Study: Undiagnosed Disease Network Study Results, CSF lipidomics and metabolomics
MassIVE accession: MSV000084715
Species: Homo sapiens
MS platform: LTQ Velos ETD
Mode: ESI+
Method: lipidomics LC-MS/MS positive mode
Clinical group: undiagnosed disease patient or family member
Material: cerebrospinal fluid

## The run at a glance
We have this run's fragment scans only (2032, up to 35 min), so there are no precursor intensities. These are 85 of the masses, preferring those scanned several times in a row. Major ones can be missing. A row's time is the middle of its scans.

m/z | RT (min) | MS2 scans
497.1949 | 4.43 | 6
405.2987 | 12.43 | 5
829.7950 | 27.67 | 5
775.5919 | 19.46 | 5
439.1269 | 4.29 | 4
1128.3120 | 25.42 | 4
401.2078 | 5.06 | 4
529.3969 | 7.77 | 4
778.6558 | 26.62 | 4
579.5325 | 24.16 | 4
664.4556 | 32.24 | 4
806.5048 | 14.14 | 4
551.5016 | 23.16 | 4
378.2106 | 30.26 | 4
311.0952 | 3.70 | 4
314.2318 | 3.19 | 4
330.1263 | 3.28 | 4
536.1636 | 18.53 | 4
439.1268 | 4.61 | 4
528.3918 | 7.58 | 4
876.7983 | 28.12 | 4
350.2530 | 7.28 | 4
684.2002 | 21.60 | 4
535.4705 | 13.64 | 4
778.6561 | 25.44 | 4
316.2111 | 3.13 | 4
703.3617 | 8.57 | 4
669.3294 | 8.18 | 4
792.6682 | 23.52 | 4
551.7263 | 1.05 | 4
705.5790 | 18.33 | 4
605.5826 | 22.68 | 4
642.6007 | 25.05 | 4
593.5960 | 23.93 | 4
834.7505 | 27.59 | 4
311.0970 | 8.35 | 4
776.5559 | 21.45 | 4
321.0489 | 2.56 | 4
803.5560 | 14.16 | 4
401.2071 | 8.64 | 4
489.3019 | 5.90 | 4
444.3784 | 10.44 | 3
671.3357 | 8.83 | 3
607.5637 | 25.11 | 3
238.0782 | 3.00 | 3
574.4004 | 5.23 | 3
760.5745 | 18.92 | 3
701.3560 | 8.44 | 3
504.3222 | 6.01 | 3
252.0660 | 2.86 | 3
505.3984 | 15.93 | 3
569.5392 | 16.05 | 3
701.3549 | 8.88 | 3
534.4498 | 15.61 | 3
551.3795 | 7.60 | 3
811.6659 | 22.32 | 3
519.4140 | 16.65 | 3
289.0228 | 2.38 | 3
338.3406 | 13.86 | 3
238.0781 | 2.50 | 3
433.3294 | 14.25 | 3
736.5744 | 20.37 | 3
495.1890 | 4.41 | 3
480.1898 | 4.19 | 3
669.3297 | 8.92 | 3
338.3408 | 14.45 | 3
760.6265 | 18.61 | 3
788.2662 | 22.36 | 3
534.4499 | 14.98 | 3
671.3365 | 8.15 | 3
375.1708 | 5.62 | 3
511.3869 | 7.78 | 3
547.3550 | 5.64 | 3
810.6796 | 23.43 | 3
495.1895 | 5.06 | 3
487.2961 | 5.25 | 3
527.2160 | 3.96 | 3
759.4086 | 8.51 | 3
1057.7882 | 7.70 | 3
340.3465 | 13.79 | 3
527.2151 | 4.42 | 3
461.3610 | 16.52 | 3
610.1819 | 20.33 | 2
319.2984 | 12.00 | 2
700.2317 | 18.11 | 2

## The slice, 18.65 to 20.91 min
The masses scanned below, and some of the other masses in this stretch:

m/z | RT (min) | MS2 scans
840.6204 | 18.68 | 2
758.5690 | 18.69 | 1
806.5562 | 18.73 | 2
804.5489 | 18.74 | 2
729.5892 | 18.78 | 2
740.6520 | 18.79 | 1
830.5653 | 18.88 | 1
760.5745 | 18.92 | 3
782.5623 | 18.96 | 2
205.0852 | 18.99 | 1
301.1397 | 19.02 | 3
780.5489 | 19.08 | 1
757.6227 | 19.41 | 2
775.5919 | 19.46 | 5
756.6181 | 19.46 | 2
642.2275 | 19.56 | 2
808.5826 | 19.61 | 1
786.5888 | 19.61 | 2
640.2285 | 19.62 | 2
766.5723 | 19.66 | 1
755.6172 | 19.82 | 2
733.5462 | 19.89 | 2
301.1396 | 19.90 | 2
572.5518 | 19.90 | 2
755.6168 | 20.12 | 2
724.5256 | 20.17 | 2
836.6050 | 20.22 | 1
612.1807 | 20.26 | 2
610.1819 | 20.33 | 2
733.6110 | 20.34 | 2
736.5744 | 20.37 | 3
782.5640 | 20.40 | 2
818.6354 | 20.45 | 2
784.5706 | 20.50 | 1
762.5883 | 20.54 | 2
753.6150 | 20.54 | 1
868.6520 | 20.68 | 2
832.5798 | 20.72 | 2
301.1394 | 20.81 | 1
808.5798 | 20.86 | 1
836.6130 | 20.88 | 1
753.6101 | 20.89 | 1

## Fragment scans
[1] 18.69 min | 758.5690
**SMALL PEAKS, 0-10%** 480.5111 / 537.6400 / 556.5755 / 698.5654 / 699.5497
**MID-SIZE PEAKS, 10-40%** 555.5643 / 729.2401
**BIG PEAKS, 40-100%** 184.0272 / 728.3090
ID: Ion formula probably C42H81NO8P+. A better scan would help confirm this.

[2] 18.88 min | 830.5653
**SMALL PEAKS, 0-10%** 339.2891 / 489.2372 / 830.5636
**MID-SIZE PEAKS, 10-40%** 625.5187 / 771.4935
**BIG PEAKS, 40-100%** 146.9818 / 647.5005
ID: C46H82NNaO8P+; most likely C46H82NO8P as [M+Na]+. No structure assigned. Confidence 0.78. Likely class: Glycerophospholipids.
Peak assignments: 830.5636 = C46H82NNaO8P+ (precursor); 771.4935 = C43H73NaO8P+; 625.5187 = C41H69O4+; 339.2891 = C21H39O3+; 146.9818 = C2H5NaO4P+

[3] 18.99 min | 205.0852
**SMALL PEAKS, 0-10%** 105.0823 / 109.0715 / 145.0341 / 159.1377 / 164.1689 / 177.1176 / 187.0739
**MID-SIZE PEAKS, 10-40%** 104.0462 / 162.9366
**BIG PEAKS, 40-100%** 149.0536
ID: Ion formula probably C12H13O3+. A better scan would help confirm this. Much of the strong signal is not assigned to this ion.

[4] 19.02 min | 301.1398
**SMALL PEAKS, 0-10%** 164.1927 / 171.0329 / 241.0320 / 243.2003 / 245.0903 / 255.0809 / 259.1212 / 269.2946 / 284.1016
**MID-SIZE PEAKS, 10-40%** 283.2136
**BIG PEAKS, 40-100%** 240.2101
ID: Composition C16H22NaO4+; not identified further. This ion alone may not settle the call.

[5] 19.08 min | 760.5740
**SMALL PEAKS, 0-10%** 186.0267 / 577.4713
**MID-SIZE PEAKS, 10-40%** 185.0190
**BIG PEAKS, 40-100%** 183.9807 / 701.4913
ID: Ion formula probably C42H81NO8P+. The selected precursor is its M+2 isotope peak.

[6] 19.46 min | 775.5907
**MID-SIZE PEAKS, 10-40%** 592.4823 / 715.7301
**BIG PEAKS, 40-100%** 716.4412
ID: Ion formula probably C42H84N2O8P+. A better scan would help confirm this. Much of the strong signal is not assigned to this ion.

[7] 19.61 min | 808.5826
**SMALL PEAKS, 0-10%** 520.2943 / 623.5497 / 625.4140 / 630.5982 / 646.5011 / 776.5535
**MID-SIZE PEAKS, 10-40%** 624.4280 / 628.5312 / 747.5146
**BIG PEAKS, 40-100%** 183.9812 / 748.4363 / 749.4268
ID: Ion formula probably C46H83NO8P+. A better scan would help confirm this. Much of the strong signal is not assigned to this ion.

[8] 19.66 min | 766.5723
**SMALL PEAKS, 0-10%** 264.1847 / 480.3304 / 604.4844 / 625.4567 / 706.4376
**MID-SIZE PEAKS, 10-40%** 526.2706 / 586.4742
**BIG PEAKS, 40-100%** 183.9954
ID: Ion formula probably C44H81NO7P+. A better scan would help confirm this.

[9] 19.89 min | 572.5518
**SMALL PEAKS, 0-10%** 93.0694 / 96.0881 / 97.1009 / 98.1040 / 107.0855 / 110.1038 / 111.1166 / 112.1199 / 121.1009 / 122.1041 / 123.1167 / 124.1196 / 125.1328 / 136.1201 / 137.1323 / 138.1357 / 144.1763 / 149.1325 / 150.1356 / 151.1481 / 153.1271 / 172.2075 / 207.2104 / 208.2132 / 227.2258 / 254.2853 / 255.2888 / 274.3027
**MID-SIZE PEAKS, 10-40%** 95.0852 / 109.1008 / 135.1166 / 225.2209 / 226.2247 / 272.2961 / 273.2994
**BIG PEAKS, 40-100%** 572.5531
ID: By mass alone: 153.1271 C10H17O+, 151.1481 C11H19+, 149.1325 C11H17+, 137.1323 C10H17+, 135.1166 C10H15+, 125.1328 C9H17+, 123.1167 C9H15+, 121.1009 C9H13+, 111.1166 C8H15+, 109.1008 C8H13+, 107.0855 C8H11+, 97.1009 C7H13+, 95.0852 C7H11+, 93.0694 C7H9+. No confident formula. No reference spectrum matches.

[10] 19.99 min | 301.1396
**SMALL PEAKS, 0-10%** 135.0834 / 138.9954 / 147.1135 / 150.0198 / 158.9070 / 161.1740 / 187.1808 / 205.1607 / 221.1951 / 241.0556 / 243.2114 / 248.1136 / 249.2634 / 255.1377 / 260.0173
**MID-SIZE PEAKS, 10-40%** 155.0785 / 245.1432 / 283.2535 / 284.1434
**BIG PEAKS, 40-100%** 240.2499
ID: Ion formula probably C16H22NaO4+. This ion alone may not settle the call.

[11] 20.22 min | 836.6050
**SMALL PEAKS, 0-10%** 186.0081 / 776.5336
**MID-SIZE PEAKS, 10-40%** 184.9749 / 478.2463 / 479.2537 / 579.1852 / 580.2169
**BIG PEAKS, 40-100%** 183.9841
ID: Ion formula probably C44H86NO13+. A better scan would help confirm this. Confidence 0.71.

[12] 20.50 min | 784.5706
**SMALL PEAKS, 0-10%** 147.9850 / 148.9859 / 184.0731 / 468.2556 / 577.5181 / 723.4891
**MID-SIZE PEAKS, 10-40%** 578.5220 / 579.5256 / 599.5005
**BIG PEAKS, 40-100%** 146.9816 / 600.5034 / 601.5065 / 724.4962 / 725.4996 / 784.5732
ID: Likely the lipid PC 34:1 (C42H82NO8P, [M+Na]+). The selected precursor is its M+2 isotope peak. Confidence 0.80.

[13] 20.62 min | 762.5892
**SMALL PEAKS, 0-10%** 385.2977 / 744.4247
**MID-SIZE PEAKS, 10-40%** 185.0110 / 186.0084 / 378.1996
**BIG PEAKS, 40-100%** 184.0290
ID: Ion formula probably C42H83NO8P+. The selected precursor is its M+2 isotope peak. Confidence 0.59.

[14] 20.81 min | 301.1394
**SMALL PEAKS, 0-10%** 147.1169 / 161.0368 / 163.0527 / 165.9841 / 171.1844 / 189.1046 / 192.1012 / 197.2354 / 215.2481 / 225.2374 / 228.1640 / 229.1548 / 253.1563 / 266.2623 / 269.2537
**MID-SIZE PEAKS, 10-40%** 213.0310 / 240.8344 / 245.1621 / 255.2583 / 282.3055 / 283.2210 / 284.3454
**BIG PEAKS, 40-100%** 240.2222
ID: Ion formula probably C16H22NaO4+. A better scan would help confirm this.

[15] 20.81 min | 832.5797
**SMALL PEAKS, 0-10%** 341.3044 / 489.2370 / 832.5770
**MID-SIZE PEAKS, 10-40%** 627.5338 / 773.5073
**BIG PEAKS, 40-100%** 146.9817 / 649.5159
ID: Tentatively the lipid PC 38:4 (C46H84NO8P, [M+Na]+). Confidence 0.50.
Peak assignments: 832.5770 = C46H84NNaO8P+ (precursor); 773.5073 = C43H75NaO8P+; 489.2370 = C25H39NaO6P+; 341.3044 = C21H41O3+; 146.9817 = C2H5NaO4P+

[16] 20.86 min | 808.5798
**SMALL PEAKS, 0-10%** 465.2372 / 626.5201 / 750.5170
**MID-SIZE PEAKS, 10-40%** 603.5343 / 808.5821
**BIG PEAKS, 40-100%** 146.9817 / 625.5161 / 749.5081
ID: Composition C44H84NNaO8P+; not identified further. Confidence 0.95. Likely class: Glycerophospholipids.
Peak assignments: 808.5821 = C44H84NNaO8P+ (precursor); 749.5081 = C41H75NaO8P+; 603.5343 = C39H71O4+; 465.2372 = C23H39NaO6P+; 146.9817 = C2H5NaO4P+

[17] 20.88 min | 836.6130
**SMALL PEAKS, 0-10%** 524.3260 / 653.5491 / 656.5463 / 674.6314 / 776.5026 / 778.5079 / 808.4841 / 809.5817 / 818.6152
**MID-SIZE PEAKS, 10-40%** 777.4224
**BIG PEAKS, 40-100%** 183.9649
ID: Likely the lipid PC 38:2 (C46H88NO8P, [M+Na]+). This ion alone may not settle the call. Confidence 0.83.
Peak assignments: 183.9649 = C2H3NO7P+

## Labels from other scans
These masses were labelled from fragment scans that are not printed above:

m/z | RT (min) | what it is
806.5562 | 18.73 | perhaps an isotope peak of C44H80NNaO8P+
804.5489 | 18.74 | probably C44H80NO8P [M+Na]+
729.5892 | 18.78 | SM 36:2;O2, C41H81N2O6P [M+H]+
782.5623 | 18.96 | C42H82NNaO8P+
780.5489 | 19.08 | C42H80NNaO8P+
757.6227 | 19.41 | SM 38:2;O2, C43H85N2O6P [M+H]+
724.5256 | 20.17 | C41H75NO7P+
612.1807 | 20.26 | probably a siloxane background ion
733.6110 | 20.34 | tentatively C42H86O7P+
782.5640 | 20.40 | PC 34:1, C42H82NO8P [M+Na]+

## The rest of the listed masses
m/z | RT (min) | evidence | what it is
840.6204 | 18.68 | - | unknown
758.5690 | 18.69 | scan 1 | tentatively C42H81NO8P+
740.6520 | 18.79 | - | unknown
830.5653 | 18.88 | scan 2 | probably C46H82NO8P [M+Na]+
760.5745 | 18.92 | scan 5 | perhaps an isotope peak of C42H81NO8P+
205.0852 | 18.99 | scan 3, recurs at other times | tentatively C12H13O3+ (the spectrum may be mixed) (perhaps background, or a peak's tail)
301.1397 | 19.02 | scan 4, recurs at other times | probably C16H22NaO4+ (perhaps background, or a peak's tail)
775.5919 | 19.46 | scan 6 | tentatively C42H84N2O8P+ (the spectrum may be mixed)
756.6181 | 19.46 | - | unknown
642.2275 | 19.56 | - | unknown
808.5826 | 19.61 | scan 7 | tentatively C46H83NO8P+ (the spectrum may be mixed)
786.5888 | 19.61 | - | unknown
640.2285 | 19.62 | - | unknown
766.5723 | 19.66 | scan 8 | tentatively C44H81NO7P+
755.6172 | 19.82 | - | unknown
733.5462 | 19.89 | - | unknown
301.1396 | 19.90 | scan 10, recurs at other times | tentatively C16H22NaO4+ (perhaps background, or a peak's tail)
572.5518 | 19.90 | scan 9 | unknown
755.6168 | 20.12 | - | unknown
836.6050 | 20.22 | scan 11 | tentatively C44H86NO13+
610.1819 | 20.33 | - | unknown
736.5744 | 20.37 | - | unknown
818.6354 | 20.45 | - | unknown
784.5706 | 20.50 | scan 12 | perhaps an isotope peak of C42H82NNaO8P+
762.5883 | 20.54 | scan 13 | perhaps an isotope peak of C42H83NO8P+
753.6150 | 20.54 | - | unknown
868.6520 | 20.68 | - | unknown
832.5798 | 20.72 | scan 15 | tentatively PC 38:4, C46H84NO8P [M+Na]+
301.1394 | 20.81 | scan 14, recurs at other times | tentatively C16H22NaO4+ (perhaps background, or a peak's tail)
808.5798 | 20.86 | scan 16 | C44H84NNaO8P+
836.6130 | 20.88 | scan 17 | likely PC 38:2, C46H88NO8P [M+Na]+
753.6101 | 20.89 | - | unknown